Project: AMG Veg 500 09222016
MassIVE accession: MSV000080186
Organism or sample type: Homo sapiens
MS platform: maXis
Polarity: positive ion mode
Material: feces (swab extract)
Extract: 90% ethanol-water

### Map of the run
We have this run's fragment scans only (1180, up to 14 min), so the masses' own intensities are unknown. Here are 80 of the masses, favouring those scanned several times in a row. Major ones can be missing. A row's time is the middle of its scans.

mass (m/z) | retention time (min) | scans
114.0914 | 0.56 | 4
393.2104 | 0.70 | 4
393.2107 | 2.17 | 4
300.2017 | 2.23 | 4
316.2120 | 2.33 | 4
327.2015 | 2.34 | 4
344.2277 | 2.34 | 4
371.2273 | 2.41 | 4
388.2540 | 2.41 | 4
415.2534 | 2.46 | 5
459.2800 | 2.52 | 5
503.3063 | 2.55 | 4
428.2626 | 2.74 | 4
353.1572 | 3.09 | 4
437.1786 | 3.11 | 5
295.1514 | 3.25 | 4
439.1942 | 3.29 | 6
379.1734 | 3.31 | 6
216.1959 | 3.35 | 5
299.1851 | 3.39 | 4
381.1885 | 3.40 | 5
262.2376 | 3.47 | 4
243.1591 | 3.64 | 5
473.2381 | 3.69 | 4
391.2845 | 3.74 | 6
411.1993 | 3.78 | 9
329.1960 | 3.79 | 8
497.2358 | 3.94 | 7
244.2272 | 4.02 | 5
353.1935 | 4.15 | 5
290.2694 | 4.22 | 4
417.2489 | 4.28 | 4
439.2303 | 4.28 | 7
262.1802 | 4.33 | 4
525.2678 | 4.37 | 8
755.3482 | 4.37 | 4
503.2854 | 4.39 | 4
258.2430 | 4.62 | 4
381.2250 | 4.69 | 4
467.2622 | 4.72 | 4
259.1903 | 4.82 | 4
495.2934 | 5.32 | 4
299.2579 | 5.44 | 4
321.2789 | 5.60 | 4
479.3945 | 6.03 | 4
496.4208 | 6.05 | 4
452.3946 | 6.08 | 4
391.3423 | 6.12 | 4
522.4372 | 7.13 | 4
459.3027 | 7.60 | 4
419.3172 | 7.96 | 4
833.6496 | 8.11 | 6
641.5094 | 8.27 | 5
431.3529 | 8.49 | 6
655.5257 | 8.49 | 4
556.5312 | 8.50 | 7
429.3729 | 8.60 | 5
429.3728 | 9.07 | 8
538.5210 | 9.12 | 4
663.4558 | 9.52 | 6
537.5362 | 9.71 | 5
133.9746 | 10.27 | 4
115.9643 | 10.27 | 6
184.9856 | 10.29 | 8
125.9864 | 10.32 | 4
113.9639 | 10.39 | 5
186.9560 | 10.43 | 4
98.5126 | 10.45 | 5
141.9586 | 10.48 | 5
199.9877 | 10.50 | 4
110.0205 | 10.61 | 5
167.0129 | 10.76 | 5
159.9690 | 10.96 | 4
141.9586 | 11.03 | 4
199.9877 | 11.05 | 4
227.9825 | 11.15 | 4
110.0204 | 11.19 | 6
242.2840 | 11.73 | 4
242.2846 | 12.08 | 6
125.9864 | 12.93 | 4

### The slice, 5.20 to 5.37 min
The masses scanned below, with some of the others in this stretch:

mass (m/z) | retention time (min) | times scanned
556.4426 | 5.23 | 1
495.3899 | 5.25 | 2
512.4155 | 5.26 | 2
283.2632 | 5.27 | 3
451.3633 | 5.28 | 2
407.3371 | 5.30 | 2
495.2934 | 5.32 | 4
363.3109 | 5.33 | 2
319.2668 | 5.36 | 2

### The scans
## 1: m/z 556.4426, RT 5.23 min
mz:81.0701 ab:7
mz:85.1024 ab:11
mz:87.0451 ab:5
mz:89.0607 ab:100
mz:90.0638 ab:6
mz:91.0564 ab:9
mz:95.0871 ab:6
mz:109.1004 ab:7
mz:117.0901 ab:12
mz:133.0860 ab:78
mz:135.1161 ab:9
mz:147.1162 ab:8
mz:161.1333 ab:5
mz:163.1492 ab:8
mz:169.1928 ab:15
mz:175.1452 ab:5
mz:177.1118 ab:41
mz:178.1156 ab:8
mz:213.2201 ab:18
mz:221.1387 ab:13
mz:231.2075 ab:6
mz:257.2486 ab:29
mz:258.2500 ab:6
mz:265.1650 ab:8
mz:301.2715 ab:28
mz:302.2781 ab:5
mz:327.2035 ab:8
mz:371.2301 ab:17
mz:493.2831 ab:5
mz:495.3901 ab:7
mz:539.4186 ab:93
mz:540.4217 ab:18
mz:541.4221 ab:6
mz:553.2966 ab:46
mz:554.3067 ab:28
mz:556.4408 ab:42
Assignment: [M+NH4]+ of C28H58O9; a weak lead is Octaethylene glycol monododecyl ether, CCCCCCCCCCCCOCCOCCOCCOCCOCCOCCOCCOCCO or something close to it.
Peak formulas, by exact mass:
- m/z 81.0701 C6H9+
- m/z 87.0451 C4H7O2+
- m/z 89.0607 C4H9O2+
- m/z 109.1004 C8H13+
- m/z 133.0860 C6H13O3+
- m/z 135.1161 C10H15+
- m/z 147.1162 C11H15+
- m/z 161.1333 C12H17+
- m/z 163.1492 C12H19+
- m/z 177.1118 C8H17O4+
- m/z 221.1387 C10H21O5+
- m/z 257.2486 C16H33O2+
- m/z 265.1650 C12H25O6+
- m/z 327.2035 C14H31O8+
- m/z 371.2301 C16H35O9+
- m/z 495.3901 C26H55O8+
- m/z 539.4186 C28H59O9+
- m/z 556.4408 C28H62NO9+ (precursor)

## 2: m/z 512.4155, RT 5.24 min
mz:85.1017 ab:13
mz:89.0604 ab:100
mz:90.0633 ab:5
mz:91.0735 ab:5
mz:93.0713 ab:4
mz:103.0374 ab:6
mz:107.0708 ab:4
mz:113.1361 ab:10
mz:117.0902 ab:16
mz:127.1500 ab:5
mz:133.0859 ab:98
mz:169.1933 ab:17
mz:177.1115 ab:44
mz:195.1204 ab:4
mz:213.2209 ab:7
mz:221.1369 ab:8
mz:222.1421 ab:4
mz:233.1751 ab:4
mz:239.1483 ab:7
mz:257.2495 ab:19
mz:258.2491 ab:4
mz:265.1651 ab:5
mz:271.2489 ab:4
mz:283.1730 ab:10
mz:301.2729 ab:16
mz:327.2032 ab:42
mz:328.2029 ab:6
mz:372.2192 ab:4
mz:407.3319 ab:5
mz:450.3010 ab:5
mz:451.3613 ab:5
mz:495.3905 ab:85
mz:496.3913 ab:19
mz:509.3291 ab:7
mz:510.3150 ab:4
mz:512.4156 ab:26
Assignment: Likely formula C26H54O8 ([M+NH4]+, ion C26H58NO8+). Class: Organooxygen compounds.
Peak formulas, by exact mass:
- m/z 85.1017 C6H13+
- m/z 89.0604 C4H9O2+
- m/z 107.0708 C4H11O3+
- m/z 117.0902 C6H13O2+
- m/z 133.0859 C6H13O3+
- m/z 177.1115 C8H17O4+
- m/z 213.2209 C14H29O+
- m/z 233.1751 C12H25O4+
- m/z 239.1483 C10H23O6+
- m/z 265.1651 C12H25O6+
- m/z 327.2032 C14H31O8+
- m/z 451.3613 C24H51O7+
- m/z 495.3905 C26H55O8+
- m/z 512.4156 C26H58NO8+ (precursor)

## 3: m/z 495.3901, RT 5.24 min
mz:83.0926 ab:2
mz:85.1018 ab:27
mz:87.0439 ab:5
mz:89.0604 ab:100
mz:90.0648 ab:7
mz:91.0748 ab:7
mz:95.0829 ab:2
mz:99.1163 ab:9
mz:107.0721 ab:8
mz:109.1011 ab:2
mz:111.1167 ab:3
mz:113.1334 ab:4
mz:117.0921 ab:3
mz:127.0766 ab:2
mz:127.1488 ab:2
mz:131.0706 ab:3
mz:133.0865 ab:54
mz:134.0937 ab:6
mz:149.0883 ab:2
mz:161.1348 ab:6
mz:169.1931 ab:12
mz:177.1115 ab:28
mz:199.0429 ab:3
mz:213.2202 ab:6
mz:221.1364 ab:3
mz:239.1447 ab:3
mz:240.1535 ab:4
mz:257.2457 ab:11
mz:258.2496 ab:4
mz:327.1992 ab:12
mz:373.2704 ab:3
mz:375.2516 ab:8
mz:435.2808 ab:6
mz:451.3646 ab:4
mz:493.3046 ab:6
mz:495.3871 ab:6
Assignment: Comes out with scan 2, and the two masses fit one molecule, C26H54O8, as [M+NH4]+ there and [M+H]+ here. [M+H]+ of C26H54O8; a weak lead is Dodecylheptaglycol, CCCCCCCCCCCCOCCOCCOCCOCCOCCOCCOCCO or something close to it. Class: Organooxygen compounds.
Chance of each structure for C26H54O8 [M+H]+:
- Dodecylheptaglycol, CCCCCCCCCCCCOCCOCCOCCOCCOCCOCCOCCO, p=28%
- something else, p=72%
Peak formulas, by exact mass:
- m/z 85.1018 C6H13+
- m/z 87.0439 C4H7O2+
- m/z 89.0604 C4H9O2+
- m/z 91.0748 C4H11O2+
- m/z 99.1163 C7H15+
- m/z 133.0865 C6H13O3+
- m/z 177.1115 C8H17O4+
- m/z 495.3871 C26H55O8+ (precursor)

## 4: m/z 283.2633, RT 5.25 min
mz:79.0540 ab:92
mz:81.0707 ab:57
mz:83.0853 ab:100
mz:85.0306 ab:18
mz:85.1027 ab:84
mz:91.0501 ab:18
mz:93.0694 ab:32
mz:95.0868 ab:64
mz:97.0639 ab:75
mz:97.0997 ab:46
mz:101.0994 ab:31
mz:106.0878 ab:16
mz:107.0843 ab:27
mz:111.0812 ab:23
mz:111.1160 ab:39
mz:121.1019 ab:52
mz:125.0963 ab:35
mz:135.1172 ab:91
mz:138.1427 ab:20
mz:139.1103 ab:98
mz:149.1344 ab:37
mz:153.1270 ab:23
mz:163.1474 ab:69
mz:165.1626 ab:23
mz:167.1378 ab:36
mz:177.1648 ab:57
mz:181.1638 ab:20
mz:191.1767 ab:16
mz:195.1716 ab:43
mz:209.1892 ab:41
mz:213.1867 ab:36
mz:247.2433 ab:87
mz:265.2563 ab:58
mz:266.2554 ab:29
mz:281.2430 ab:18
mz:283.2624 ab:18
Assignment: The ion is C18H35O2+. A better scan would help confirm this.

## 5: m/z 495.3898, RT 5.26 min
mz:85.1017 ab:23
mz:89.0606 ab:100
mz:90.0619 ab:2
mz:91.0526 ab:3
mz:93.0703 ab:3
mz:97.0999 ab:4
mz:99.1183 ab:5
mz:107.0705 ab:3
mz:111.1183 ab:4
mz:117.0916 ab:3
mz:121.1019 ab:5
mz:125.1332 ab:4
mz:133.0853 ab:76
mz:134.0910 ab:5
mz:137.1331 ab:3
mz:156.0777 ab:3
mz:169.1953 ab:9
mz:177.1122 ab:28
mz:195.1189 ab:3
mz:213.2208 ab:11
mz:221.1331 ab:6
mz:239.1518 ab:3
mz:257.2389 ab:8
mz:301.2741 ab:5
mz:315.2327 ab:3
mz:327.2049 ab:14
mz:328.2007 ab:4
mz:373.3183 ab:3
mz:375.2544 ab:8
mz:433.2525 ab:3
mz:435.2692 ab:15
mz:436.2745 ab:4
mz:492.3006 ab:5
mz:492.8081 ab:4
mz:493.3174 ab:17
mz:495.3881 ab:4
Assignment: Comes out with scan 2, and together they fit one molecule, C26H54O8, as [M+NH4]+ there and [M+H]+ here. The ion is then C26H55O8+.
Peak formulas, by exact mass:
- m/z 85.1017 C6H13+
- m/z 89.0606 C4H9O2+
- m/z 121.1019 C9H13+
- m/z 125.1332 C9H17+
- m/z 133.0853 C6H13O3+
- m/z 169.1953 C12H25+
- m/z 177.1122 C8H17O4+
- m/z 213.2208 C14H29O+
- m/z 301.2741 C18H37O3+
- m/z 495.3881 C26H55O8+ (precursor)

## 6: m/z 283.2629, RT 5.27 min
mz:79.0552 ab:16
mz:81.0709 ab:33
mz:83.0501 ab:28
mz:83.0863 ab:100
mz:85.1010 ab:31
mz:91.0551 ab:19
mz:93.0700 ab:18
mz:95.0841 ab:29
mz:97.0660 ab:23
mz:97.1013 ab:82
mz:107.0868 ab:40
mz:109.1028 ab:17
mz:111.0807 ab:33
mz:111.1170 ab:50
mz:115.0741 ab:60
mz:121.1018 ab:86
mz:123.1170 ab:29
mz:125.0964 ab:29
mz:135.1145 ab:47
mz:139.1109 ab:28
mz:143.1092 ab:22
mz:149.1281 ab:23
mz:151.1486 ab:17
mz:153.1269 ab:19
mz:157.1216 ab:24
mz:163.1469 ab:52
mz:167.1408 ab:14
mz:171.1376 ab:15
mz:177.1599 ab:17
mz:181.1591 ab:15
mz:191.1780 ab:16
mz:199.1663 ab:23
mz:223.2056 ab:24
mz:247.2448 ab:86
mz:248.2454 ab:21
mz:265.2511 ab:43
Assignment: The ion is C18H35O2+.
Peak formulas, by exact mass:
- m/z 79.0552 C6H7+
- m/z 81.0709 C6H9+
- m/z 83.0501 C5H7O+
- m/z 83.0863 C6H11+
- m/z 85.1010 C6H13+
- m/z 91.0551 C7H7+
- m/z 93.0700 C7H9+
- m/z 97.1013 C7H13+
- m/z 111.0807 C7H11O+
- m/z 111.1170 C8H15+
- m/z 121.1018 C9H13+
- m/z 123.1170 C9H15+
- m/z 125.0964 C8H13O+
- m/z 151.1486 C11H19+
- m/z 153.1269 C10H17O+
- m/z 157.1216 C9H17O2+
- m/z 171.1376 C10H19O2+
- m/z 181.1591 C12H21O+
- m/z 223.2056 C15H27O+

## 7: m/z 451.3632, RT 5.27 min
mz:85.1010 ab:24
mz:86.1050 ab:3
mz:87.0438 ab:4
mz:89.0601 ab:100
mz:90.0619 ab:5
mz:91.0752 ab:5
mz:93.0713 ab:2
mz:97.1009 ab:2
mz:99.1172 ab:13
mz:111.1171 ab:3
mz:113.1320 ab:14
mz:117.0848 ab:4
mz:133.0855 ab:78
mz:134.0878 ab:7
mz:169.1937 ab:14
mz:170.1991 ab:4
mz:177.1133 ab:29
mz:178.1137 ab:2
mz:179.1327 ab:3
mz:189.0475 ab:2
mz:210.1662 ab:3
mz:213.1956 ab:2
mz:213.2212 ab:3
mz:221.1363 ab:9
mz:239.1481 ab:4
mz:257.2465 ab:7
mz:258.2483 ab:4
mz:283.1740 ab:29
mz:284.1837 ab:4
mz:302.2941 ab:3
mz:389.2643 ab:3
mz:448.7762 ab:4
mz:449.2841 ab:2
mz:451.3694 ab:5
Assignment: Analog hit: Laureth-5 | CCCCCCCCCCCCOCCOCCOCCOCCOCCO | [M+H]+ | delta +44.0262 | +C2H4O. Ion C24H51O7+, neutral C24H50O7. The link is tentative.
Peak formulas, by exact mass:
- m/z 85.1010 C6H13+
- m/z 97.1009 C7H13+
- m/z 99.1172 C7H15+
- m/z 111.1171 C8H15+
- m/z 113.1320 C8H17+
- m/z 213.2212 C14H29O+
- m/z 239.1481 C10H23O6+
- m/z 283.1740 C12H27O7+

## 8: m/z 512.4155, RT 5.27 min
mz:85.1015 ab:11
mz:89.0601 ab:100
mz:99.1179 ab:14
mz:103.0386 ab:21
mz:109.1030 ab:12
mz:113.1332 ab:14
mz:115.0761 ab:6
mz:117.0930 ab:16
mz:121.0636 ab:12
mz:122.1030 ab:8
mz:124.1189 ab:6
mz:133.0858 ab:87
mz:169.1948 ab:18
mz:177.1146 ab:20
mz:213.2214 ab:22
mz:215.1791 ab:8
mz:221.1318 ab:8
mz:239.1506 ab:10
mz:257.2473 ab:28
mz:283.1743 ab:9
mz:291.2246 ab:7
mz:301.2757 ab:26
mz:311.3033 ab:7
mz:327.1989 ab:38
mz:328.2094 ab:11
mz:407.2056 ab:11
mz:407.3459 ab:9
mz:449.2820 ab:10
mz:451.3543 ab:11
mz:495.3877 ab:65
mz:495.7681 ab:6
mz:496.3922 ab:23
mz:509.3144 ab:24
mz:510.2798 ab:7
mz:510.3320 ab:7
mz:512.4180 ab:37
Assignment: Appears at about the same time as scan 3, and the two masses fit one molecule, C26H54O8, as [M+H]+ there and [M+NH4]+ here. That would make the ion C26H58NO8+.
Chance of each structure for C26H54O8 [M+NH4]+:
- Dodecylheptaglycol, CCCCCCCCCCCCOCCOCCOCCOCCOCCOCCOCCO, p=44%
- CCCCCCOCCOCCOCCOCCOCCOCCOCCOCCCCCC, p=9%
- something else, p=47%
Peak formulas, by exact mass:
- m/z 85.1015 C6H13+
- m/z 89.0601 C4H9O2+
- m/z 99.1179 C7H15+
- m/z 103.0386 C4H7O3+
- m/z 113.1332 C8H17+
- m/z 115.0761 C6H11O2+
- m/z 133.0858 C6H13O3+
- m/z 169.1948 C12H25+
- m/z 177.1146 C11H15NO+•
- m/z 213.2214 C14H29O+
- m/z 215.1791 C16H23+
- m/z 257.2473 C16H33O2+
- m/z 283.1743 C12H27O7+
- m/z 495.3877 C26H55O8+
- m/z 512.4180 C26H58NO8+ (precursor)

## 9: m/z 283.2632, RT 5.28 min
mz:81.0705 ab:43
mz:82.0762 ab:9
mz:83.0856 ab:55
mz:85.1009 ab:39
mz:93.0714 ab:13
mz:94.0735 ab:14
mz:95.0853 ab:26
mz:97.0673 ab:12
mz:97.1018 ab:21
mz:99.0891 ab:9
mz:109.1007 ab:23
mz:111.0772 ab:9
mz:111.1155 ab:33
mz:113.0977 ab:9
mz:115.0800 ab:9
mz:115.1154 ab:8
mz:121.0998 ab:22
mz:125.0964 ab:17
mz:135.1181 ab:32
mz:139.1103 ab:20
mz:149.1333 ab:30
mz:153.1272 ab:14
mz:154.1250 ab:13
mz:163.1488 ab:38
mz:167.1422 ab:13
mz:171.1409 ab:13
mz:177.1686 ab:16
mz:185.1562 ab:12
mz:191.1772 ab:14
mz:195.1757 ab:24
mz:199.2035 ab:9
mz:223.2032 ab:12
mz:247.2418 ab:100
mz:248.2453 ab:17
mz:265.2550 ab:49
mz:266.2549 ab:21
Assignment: The ion is C18H35O2+.
Peak formulas, by exact mass:
- m/z 81.0705 C6H9+
- m/z 83.0856 C6H11+
- m/z 85.1009 C6H13+
- m/z 95.0853 C7H11+
- m/z 97.1018 C7H13+
- m/z 109.1007 C8H13+
- m/z 125.0964 C8H13O+
- m/z 149.1333 C11H17+
- m/z 153.1272 C10H17O+
- m/z 167.1422 C11H19O+
- m/z 195.1757 C13H23O+
- m/z 247.2418 C18H31+

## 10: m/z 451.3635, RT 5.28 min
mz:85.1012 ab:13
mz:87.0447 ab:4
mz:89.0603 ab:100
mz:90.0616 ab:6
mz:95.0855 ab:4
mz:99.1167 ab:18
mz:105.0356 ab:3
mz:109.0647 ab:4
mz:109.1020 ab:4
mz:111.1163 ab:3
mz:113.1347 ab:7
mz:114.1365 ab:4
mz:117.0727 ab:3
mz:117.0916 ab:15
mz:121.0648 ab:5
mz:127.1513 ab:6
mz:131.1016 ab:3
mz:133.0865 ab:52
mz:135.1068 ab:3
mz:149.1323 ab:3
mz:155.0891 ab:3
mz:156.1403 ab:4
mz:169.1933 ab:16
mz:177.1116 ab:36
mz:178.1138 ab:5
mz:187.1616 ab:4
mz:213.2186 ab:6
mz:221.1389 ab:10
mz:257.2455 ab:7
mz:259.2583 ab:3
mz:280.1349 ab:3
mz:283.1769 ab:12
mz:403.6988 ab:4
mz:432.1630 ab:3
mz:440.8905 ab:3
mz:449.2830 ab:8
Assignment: Likely formula C24H50O7 ([M+H]+, ion C24H51O7+). Class: Organooxygen compounds.
Peak formulas, by exact mass:
- m/z 85.1012 C6H13+
- m/z 99.1167 C7H15+
- m/z 117.0916 C6H13O2+
- m/z 121.0648 C8H9O+
- m/z 283.1769 C12H27O7+

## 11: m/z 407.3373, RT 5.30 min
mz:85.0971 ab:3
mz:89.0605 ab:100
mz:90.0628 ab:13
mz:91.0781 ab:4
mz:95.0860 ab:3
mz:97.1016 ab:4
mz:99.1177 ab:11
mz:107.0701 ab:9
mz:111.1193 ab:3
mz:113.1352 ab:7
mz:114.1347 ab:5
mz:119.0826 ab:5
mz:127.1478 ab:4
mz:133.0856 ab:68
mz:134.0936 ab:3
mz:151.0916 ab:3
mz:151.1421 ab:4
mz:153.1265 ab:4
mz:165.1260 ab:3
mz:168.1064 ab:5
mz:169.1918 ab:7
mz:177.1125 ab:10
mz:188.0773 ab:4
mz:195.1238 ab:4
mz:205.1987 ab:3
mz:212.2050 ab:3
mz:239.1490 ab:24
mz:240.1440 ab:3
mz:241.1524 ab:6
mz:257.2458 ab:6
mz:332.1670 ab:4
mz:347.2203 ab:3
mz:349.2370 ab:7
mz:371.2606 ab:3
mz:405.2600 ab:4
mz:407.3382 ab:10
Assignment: C22H46O6, [M+H]+: Laureth-5 or an isomer (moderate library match). CCCCCCCCCCCCOCCOCCOCCOCCOCCO Chain isomers are possible. (Organic oxygen compounds / Organooxygen compounds).
Peak formulas, by exact mass:
- m/z 97.1016 C7H13+
- m/z 99.1177 C7H15+
- m/z 127.1478 C9H19+
- m/z 195.1238 C8H19O5+
- m/z 239.1490 C10H23O6+
- m/z 407.3382 C22H47O6+ (precursor)

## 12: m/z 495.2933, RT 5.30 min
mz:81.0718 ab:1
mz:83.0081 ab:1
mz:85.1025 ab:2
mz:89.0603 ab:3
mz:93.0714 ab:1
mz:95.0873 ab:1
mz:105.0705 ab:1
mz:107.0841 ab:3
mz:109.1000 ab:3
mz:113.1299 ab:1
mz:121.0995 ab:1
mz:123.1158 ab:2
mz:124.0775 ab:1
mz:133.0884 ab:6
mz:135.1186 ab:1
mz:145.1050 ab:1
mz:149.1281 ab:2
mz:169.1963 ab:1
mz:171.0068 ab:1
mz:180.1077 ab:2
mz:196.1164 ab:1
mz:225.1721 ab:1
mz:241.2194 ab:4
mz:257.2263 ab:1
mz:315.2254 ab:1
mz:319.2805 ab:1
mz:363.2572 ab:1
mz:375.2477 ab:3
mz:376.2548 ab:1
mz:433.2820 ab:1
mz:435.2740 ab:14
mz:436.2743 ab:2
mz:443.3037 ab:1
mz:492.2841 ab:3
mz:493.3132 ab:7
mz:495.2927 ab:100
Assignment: Tentative composition C25H44NaO8+.

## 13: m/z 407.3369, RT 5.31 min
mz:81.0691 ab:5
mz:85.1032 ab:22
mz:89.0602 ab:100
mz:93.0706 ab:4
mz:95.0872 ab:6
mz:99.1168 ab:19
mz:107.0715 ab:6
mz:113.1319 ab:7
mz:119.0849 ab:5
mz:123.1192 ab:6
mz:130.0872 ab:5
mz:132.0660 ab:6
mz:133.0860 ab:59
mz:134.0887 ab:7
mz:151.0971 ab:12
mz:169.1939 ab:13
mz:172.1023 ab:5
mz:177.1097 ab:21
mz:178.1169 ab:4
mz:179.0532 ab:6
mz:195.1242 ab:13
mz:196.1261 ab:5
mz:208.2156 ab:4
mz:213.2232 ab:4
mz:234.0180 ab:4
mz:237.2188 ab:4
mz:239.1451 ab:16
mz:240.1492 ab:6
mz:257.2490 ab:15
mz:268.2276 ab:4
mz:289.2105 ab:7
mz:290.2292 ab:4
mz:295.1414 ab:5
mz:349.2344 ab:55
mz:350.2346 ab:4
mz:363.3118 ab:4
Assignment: [M+H]+ of C22H46O6; probably Laureth-5, CCCCCCCCCCCCOCCOCCOCCOCCOCCO or a near isomer. Class: Organooxygen compounds.
Chance of each structure for C22H46O6 [M+H]+:
- Laureth-5, CCCCCCCCCCCCOCCOCCOCCOCCOCCO, p=31%
- CCCCCCCC(C)CCCOCCOCCOCCOCCOCCO, p=11%
- CCCCCCC(C)CCCCOCCOCCOCCOCCOCCO, p=4%
- CCCCCCCCC(C)CCOCCOCCOCCOCCOCCO, p=3%
- something else, p=51%
Peak formulas, by exact mass:
- m/z 81.0691 C6H9+
- m/z 99.1168 C7H15+
- m/z 113.1319 C8H17+
- m/z 119.0849 C9H11+
- m/z 151.0971 C6H15O4+
- m/z 257.2490 C16H33O2+

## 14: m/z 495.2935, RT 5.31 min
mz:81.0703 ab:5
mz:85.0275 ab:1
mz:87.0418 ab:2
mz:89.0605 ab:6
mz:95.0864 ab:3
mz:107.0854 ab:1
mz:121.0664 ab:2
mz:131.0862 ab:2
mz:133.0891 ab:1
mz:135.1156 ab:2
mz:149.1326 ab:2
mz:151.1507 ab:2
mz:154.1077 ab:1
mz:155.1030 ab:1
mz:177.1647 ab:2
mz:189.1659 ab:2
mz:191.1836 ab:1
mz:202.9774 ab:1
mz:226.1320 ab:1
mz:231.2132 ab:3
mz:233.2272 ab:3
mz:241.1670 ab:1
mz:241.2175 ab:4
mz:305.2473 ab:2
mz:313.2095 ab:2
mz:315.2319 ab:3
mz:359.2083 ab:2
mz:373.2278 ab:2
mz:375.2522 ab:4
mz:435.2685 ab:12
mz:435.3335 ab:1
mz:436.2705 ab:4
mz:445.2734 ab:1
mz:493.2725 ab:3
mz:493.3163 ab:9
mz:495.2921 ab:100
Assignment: Tentative composition C25H44NaO8+. A better scan would help confirm this.

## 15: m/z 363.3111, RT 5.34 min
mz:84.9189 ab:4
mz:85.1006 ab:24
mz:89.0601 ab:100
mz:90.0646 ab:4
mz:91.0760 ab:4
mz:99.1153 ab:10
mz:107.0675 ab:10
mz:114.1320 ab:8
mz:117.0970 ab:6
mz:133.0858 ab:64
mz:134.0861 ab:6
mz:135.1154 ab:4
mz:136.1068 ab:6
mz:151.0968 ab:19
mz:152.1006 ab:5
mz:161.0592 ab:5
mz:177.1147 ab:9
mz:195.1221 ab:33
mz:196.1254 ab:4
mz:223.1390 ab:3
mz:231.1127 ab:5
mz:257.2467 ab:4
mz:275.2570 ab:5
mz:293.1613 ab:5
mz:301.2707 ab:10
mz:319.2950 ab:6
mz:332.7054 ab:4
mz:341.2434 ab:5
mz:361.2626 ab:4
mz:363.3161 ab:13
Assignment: [M+H]+ of C20H42O5; a weak lead is 3,6,9,12-Tetraoxatetracosan-1-ol, CCCCCCCCCCCCOCCOCCOCCOCCO or something close to it. Class: Organooxygen compounds.
Chance of each structure for C20H42O5 [M+H]+:
- 3,6,9,12-Tetraoxatetracosan-1-ol, CCCCCCCCCCCCOCCOCCOCCOCCO, p=39%
- something else, p=61%
Peak formulas, by exact mass:
- m/z 85.1006 C6H13+
- m/z 151.0968 C6H15O4+
- m/z 195.1221 C8H19O5+
- m/z 275.2570 C16H35O3+

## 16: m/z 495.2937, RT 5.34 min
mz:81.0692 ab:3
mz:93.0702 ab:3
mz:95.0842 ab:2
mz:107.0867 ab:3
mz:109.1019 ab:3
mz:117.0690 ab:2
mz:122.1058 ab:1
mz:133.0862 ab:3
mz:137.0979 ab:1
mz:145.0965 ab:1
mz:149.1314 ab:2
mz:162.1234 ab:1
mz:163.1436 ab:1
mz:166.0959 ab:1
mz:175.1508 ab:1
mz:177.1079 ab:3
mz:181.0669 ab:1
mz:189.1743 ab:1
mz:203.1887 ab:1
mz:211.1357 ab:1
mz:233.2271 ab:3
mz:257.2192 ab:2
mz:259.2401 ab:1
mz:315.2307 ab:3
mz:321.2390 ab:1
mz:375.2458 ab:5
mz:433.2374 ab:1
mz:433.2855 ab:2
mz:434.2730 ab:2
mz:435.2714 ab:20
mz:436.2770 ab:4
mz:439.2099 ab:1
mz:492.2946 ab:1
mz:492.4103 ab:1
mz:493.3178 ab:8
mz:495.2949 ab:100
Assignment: Tentative composition C25H44NaO8+. A better scan would help confirm this.
Peak formulas, by exact mass:
- m/z 81.0692 C6H9+
- m/z 93.0702 C7H9+
- m/z 109.1019 C8H13+
- m/z 133.0862 C6H13O3+
- m/z 233.2271 C17H29+
- m/z 315.2307 C19H32NaO2+
- m/z 321.2390 C18H34NaO3+
- m/z 435.2714 C23H40NaO6+
- m/z 495.2949 C25H44NaO8+ (precursor)

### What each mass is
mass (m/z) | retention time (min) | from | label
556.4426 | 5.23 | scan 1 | tentatively Octaethylene glycol monododecyl ether or an isomer, C28H58O9 [M+NH4]+, usually a lab contaminant
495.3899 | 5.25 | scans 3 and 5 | tentatively Dodecylheptaglycol or an isomer, C26H54O8 [M+H]+, usually a lab contaminant
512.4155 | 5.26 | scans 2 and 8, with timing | probably [M+NH4]+ of the molecule that gives 495.3899 (tentatively Dodecylheptaglycol or an isomer), usually a lab contaminant
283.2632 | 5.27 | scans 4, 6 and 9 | probably C18H35O2+
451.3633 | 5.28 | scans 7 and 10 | probably C24H50O7 [M+H]+
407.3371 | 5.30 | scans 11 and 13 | likely Laureth-5 or an isomer, C22H46O6 [M+H]+, usually a lab contaminant
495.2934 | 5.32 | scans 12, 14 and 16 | tentatively C25H44NaO8+
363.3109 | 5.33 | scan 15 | tentatively 3,6,9,12-Tetraoxatetracosan-1-ol or an isomer, C20H42O5 [M+H]+, usually a lab contaminant
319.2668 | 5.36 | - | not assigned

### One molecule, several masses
- At 5.25 min, 2 masses probably come from one molecule, tentatively Dodecylheptaglycol or an isomer (C26H54O8), usually a lab contaminant: 495.3899 [M+H]+ and 512.4155 [M+NH4]+.